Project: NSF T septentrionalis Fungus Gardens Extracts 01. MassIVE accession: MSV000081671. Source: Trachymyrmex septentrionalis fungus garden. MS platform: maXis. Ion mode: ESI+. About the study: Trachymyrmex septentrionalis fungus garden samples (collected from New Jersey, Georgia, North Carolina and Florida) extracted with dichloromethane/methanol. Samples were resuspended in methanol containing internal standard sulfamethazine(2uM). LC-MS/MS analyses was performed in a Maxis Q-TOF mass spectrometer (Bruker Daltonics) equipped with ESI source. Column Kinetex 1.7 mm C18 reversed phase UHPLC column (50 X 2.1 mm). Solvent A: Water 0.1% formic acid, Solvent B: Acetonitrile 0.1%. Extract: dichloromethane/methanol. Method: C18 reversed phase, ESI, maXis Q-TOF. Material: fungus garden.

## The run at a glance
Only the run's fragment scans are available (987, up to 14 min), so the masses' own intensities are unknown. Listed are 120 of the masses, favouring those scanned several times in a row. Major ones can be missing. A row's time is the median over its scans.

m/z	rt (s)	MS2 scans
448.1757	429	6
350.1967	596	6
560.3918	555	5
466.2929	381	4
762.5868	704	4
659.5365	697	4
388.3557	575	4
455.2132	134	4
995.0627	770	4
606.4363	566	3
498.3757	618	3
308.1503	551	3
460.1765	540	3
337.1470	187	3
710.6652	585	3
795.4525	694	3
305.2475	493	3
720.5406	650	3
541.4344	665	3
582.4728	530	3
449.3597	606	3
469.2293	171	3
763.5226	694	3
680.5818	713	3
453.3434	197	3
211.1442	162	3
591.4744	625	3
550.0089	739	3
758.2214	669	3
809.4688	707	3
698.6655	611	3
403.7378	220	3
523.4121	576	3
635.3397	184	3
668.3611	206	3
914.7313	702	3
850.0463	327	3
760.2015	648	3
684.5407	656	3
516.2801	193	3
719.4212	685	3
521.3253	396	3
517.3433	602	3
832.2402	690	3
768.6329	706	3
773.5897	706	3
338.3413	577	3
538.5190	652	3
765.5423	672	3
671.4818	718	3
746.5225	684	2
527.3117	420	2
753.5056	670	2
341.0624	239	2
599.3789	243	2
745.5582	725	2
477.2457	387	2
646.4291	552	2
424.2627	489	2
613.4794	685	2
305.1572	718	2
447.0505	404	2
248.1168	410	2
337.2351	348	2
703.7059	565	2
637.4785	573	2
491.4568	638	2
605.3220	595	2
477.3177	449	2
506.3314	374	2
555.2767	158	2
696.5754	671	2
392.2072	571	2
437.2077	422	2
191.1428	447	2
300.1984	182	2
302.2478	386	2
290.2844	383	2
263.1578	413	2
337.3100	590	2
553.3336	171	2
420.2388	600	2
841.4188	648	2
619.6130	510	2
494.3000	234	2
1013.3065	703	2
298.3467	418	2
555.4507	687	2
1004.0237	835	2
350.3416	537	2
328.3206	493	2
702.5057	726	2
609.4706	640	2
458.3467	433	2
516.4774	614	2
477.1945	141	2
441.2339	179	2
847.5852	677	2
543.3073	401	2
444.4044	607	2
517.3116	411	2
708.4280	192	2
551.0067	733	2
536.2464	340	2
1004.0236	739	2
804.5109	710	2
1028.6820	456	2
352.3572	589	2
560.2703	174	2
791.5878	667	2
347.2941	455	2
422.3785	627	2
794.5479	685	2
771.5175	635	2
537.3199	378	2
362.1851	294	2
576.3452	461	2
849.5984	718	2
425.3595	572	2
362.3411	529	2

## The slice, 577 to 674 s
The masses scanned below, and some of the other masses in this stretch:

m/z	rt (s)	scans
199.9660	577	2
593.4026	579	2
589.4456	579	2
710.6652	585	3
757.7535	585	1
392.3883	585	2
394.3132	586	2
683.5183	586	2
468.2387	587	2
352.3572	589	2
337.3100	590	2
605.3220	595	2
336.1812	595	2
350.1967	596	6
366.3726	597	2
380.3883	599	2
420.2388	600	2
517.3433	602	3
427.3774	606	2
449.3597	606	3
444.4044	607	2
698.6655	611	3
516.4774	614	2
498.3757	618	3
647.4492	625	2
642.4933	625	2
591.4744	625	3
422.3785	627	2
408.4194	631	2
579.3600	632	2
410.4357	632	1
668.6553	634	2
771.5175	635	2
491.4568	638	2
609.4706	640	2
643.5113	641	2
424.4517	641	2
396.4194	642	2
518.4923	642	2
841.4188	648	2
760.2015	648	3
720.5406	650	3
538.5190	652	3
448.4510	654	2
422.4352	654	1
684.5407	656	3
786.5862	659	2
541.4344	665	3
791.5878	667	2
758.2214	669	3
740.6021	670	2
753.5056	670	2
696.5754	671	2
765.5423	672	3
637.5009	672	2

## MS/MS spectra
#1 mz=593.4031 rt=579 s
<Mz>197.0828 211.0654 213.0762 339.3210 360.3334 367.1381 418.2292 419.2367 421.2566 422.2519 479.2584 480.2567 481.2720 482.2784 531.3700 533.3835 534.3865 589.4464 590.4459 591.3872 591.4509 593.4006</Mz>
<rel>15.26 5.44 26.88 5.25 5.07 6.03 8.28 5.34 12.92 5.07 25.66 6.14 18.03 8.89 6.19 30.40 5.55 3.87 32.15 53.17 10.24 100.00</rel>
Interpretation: Best ion formula, uncertain: C32H58NaO8+. A better scan would help confirm this.

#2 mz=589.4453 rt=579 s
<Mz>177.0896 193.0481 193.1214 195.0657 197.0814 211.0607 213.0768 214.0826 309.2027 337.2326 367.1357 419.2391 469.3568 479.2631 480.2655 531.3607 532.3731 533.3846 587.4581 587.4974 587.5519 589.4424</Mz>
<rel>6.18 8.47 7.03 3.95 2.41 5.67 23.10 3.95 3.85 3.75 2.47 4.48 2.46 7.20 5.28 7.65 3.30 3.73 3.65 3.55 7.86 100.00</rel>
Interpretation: Best ion formula, uncertain: C36H61O6+.

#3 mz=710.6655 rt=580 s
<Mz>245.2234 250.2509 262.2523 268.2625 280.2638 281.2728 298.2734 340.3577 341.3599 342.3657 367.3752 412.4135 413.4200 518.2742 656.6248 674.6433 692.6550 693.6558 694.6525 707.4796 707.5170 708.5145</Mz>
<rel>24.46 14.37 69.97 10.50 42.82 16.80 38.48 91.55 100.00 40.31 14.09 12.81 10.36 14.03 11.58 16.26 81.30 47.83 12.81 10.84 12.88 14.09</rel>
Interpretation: Ion formula C44H88NO5+; adduct and structure open. Likely class: Sphingolipids.
Peak formulas, by exact mass:
- 692.6550 = C44H86NO4+ loss of H2O
- 674.6433 = C44H84NO3+ loss of 2 H2O
- 412.4135 = C26H54NO2+
- 340.3577 = C22H46NO+
- 298.2734 = C18H36NO2+
- 280.2638 = C18H34NO+
- 268.2625 = C17H34NO+
- 262.2523 = C18H32N+

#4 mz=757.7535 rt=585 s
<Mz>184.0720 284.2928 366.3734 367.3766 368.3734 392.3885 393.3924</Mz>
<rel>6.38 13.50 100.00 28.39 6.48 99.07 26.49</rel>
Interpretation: Formula candidates: C50H97N2O2+ 0.31. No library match.

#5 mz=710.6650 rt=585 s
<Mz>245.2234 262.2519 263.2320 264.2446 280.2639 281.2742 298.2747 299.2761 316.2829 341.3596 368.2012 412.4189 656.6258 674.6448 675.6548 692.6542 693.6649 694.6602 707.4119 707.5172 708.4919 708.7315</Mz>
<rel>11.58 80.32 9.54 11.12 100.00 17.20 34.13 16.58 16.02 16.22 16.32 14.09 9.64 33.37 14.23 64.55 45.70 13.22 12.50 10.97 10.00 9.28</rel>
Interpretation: Ion C44H88NO5+, likely [M+H]+ of C44H87NO5; structure open. Likely class: Sphingolipids.
Peak formulas, by exact mass:
- 692.6542 = C44H86NO4+ loss of H2O
- 674.6448 = C44H84NO3+ loss of 2 H2O
- 316.2829 = C18H38NO3+
- 298.2747 = C18H36NO2+
- 280.2639 = C18H34NO+
- 262.2519 = C18H32N+

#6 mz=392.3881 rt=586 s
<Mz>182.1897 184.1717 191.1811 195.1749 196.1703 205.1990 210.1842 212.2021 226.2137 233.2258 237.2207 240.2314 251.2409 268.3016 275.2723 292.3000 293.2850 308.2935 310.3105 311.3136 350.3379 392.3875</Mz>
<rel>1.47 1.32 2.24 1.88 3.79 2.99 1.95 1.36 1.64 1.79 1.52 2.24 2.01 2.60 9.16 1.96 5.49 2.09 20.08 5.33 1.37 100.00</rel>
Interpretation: Ion C26H50NO+, likely [M+H]+ of C26H49NO; structure open.
Peak formulas, by exact mass:
- 392.3875 = C26H50NO+ precursor
- 310.3105 = C20H40NO+ loss of C6H10
- 308.2935 = C20H38NO+ loss of C6H12
- 293.2850 = C20H37O+ loss of C6H13N
- 292.3000 = C20H38N+
- 275.2723 = C20H35+
- 240.2314 = C15H30NO+
- 237.2207 = C16H29O+
- 233.2258 = C17H29+
- 210.1842 = C13H24NO+
- 196.1703 = C12H22NO+
- 195.1749 = C13H23O+
- 182.1897 = C12H24N+

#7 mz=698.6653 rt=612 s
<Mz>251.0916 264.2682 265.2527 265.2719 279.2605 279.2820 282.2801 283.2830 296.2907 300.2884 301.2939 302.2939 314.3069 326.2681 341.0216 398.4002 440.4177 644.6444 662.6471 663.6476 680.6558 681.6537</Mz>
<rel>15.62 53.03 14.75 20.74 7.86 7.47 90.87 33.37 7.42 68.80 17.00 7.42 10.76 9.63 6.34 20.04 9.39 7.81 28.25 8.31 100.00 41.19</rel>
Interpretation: Ion C43H88NO5+, likely [M+H]+ of C43H87NO5; structure open.
Peak formulas, by exact mass:
- 680.6558 = C43H86NO4+ loss of H2O
- 662.6471 = C43H84NO3+ loss of 2 H2O
- 398.4002 = C25H52NO2+
- 326.2681 = C19H36NO3+
- 300.2884 = C18H38NO2+
- 282.2801 = C18H36NO+
- 265.2527 = C18H33O+
- 264.2682 = C18H34N+

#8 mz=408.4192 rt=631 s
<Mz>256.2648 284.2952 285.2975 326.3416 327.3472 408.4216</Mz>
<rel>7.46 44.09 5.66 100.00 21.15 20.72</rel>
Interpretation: Ion C27H54NO+, likely [M+H]+ of C27H53NO; structure open. Likely class: Fatty Acyls.
Peak formulas, by exact mass:
- 408.4216 = C27H54NO+ precursor
- 326.3416 = C21H44NO+ loss of C6H10
- 284.2952 = C18H38NO+

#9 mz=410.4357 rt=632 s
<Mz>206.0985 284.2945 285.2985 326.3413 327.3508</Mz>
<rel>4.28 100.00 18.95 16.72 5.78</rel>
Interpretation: Ion C27H56NO+, likely [M+H]+ of C27H55NO; structure open. Likely class: Fatty Acyls.
Ranked candidates for C27H55NO [M+H]+:
- N-nonyloctadecanamide, CCCCCCCCCCCCCCCCCC(=O)NCCCCCCCCC (0.14)
- N-(7-methyloctyl)octadecanamide, CCCCCCCCCCCCCCCCCC(=O)NCCCCCCC(C)C (0.04)
- other (0.82)
Peak formulas, by exact mass:
- 326.3413 = C21H44NO+ loss of C6H12
- 284.2945 = C18H38NO+

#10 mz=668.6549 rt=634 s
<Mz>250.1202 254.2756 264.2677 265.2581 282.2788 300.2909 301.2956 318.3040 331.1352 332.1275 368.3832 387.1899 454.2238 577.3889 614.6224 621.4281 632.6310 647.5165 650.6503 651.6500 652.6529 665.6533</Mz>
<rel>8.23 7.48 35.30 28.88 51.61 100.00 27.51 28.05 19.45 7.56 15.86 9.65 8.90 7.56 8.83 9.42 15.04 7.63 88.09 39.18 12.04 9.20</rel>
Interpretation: Ion formula C42H86NO4+; adduct and structure open. A better scan would help confirm this.

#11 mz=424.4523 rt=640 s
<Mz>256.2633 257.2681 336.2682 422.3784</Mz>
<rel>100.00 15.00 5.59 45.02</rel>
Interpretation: Ion C28H58NO+, likely [M+H]+ of C28H57NO; structure open.
Ranked candidates for C28H57NO [M+H]+:
- N-dodecylhexadecanamide, CCCCCCCCCCCCCCCC(=O)NCCCCCCCCCCCC (0.21)
- other (0.79)
Peak formulas, by exact mass:
- 256.2633 = C16H34NO+

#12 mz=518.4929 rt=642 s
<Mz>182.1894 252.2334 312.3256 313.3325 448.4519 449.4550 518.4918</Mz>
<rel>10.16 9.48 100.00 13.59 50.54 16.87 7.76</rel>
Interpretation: Best ion formula, uncertain: C34H64NO2+. A better scan would help confirm this.
Peak formulas, by exact mass:
- 518.4918 = C34H64NO2+ precursor
- 448.4519 = C30H58NO+ loss of C4H6O
- 312.3256 = C20H42NO+
- 182.1894 = C12H24N+

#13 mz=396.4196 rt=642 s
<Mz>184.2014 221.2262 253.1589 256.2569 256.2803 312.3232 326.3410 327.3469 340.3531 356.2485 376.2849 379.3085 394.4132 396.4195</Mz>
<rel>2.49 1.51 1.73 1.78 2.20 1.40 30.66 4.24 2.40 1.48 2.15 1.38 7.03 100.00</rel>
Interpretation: Best ion formula, uncertain: C26H54NO+. A better scan would help confirm this.
Ranked candidates for C26H53NO [M+H]+:
- N-(2-methylpropyl)docosanamide, CCCCCCCCCCCCCCCCCCCCCC(=O)NCC(C)C (0.21)
- N-butyldocosanamide, CCCCCCCCCCCCCCCCCCCCCC(=O)NCCCC (0.12)
- N-tert-butyldocosanamide, CCCCCCCCCCCCCCCCCCCCCC(=O)NC(C)(C)C (0.04)
- other (0.63)
Peak formulas, by exact mass:
- 396.4195 = C26H54NO+ precursor
- 326.3410 = C21H44NO+ loss of C5H10

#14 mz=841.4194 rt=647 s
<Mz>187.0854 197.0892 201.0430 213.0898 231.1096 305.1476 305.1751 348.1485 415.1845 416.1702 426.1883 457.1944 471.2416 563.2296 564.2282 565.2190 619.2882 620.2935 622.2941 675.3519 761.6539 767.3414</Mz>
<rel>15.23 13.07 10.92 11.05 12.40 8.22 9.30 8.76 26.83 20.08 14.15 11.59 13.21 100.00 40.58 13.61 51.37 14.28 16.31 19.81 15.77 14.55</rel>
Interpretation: [M+H]+ of C49H60O12; best candidate, uncertain: CC(C)(C)c1cc(CCC(=O)OCC(COC(=O)CCc2ccc(O)cc2)(COC(=O)CCc2ccc(O)cc2)COC(=O)CCc2ccc(O)cc2)cc(C(C)(C)C)c1O. A better scan would help confirm this.
Ranked candidates for C49H60O12 [M+H]+:
- CC(C)(C)c1cc(CCC(=O)OCC(COC(=O)CCc2ccc(O)cc2)(COC(=O)CCc2ccc(O)cc2)COC(=O)CCc2ccc(O)cc2)cc(C(C)(C)C)c1O (0.51)
- other (0.49)
Peak formulas, by exact mass:
- 767.3414 = C45H51O11+ loss of C4H10O
- 675.3519 = C40H51O9+
- 622.2941 = C39H42O7+•
- 619.2882 = C36H43O9+
- 565.2190 = C35H33O7+
- 563.2296 = C32H35O9+
- 471.2416 = C20H39O12+
- 457.1944 = C36H25+
- 426.1883 = C21H30O9+•
- 305.1751 = C18H25O4+
- 213.0898 = C14H13O2+

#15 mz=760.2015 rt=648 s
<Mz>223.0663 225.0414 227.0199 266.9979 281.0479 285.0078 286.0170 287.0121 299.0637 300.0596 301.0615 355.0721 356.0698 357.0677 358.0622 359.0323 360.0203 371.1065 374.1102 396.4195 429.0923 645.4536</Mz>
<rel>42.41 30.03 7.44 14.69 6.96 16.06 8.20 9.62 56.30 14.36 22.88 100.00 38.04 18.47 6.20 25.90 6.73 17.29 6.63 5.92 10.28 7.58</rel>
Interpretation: Reads as siloxane background ion.

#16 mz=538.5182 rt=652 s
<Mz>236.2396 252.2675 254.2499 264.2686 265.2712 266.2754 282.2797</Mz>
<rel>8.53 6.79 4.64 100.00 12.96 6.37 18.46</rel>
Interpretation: ceramide; Cer 18:1;O2/16:0; C34H67NO3; [M+H]+. Double-bond positions are not determined.
Peak formulas, by exact mass:
- 282.2797 = C18H36NO+
- 264.2686 = C18H34N+
- 252.2675 = C17H34N+

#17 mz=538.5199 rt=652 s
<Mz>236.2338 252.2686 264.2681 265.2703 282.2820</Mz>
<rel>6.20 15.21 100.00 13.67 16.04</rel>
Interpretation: Best ion formula, uncertain: C34H68NO3+. A better scan would help confirm this.
Peak formulas, by exact mass:
- 264.2681 = C18H34N+
- 252.2686 = C17H34N+

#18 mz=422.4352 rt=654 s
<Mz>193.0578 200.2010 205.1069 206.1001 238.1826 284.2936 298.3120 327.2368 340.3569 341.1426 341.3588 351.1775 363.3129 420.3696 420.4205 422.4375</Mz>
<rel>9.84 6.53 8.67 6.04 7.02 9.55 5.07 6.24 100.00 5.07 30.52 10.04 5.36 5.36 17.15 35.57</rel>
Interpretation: Ion formula C28H56NO+; adduct and structure open.
Ranked candidates for C28H55NO [M+H]+:
- N-cyclohexyldocosanamide, CCCCCCCCCCCCCCCCCCCCCC(=O)NC1CCCCC1 (0.38)
- other (0.62)
Peak formulas, by exact mass:
- 422.4375 = C28H56NO+ precursor
- 340.3569 = C22H46NO+ loss of C6H10
- 284.2936 = C18H38NO+
- 200.2010 = C12H26NO+

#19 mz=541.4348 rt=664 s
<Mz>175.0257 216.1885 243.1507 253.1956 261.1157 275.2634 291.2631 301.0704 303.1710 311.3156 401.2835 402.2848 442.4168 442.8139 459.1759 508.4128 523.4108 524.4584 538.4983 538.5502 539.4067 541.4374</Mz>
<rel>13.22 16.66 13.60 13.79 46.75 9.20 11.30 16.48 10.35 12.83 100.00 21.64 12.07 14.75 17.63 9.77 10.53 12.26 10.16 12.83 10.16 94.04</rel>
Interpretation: Best ion formula, uncertain: C30H63NaO4P+. A better scan would help confirm this. Some main peaks are unassigned, so the spectrum may be mixed.

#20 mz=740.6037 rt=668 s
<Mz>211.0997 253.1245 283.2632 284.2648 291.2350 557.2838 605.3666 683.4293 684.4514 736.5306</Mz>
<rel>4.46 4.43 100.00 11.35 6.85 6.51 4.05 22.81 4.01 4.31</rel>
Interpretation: Best ion formula, uncertain: C43H82NO8+.
Peak formulas, by exact mass:
- 283.2632 = C18H35O2+

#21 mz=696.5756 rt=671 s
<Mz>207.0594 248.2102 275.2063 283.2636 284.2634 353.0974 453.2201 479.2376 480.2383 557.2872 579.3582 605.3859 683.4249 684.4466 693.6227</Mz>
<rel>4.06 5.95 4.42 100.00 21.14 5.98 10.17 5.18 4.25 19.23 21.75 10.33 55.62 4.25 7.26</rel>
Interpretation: Best ion formula, uncertain: C41H78NO7+. Some main peaks are unassigned, so the spectrum may be mixed.

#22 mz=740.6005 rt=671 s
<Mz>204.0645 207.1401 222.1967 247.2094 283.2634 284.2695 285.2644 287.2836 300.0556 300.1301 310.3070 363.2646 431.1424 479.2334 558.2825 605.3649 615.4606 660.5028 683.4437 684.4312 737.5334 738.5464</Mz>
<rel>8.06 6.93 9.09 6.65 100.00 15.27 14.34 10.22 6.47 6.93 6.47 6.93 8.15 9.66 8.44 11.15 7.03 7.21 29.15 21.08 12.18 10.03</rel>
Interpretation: Best ion formula, uncertain: C43H82NO8+. A better scan would help confirm this.

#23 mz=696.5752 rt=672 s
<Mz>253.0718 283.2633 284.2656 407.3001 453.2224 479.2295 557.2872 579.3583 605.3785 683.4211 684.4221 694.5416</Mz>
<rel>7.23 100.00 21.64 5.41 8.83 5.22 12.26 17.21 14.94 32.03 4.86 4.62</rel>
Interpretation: Best ion formula, uncertain: C41H78NO7+.
Peak formulas, by exact mass:
- 407.3001 = C21H43O7+
- 283.2633 = C18H35O2+

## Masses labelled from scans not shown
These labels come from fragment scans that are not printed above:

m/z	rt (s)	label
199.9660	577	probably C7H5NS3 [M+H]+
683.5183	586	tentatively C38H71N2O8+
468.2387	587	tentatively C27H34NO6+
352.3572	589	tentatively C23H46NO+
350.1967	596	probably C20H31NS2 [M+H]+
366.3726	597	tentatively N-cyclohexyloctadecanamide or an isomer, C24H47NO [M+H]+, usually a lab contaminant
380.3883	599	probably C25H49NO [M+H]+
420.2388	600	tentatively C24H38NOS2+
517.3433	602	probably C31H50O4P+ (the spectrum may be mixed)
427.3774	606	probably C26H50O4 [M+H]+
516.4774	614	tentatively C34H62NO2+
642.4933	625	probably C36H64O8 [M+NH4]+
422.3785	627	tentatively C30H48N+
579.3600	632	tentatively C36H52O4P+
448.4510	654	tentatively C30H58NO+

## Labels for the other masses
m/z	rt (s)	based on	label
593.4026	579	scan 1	tentatively C32H58NaO8+
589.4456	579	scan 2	tentatively C36H61O6+
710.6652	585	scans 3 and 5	probably C44H87NO5 [M+H]+
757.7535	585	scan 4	unknown
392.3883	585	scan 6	probably C26H49NO [M+H]+
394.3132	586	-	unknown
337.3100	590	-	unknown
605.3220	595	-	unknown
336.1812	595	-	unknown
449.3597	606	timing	probably [M+Na]+ of the molecule that gives 427.3774 (C26H50O4)
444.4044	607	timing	probably [M+NH4]+ of the molecule that gives 427.3774 (C26H50O4)
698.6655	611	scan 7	probably C43H87NO5 [M+H]+
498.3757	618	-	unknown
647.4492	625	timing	probably [M+Na]+ of the molecule that gives 642.4933 (C36H64O8)
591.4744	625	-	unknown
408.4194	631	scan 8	probably C27H53NO [M+H]+
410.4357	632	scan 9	probably C27H55NO [M+H]+
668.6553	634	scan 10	probably C42H86NO4+
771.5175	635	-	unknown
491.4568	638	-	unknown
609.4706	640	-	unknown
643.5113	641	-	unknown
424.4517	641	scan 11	probably C28H57NO [M+H]+
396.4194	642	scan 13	tentatively C26H54NO+
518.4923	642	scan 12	tentatively C34H64NO2+
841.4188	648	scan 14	tentatively CC(C)(C)c1cc(CCC(=O)OCC(COC(=O)CCc2ccc(O)cc2)(COC(=O)CCc2ccc(O)cc2)COC(=O)CCc2ccc(O)cc2)cc(C(C)(C)C)c1O, C49H60O12 [M+H]+, usually a lab contaminant
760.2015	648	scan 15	probably a siloxane background ion
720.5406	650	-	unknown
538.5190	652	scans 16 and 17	Cer 18:1;O2/16:0, C34H67NO3 [M+H]+
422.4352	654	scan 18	C28H56NO+
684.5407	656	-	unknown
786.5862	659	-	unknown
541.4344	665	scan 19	tentatively C30H63NaO4P+ (the spectrum may be mixed)
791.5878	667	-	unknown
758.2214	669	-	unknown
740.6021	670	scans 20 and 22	tentatively C43H82NO8+
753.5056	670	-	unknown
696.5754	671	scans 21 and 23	tentatively C41H78NO7+ (the spectrum may be mixed)
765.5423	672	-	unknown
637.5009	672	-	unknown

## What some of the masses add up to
- At 606 s, 3 masses probably come from one molecule, C26H50O4: 427.3774 [M+H]+, 449.3597 [M+Na]+ and 444.4044 [M+NH4]+.
- At 625 s, 2 masses probably come from one molecule, C36H64O8: 642.4933 [M+NH4]+ and 647.4492 [M+Na]+.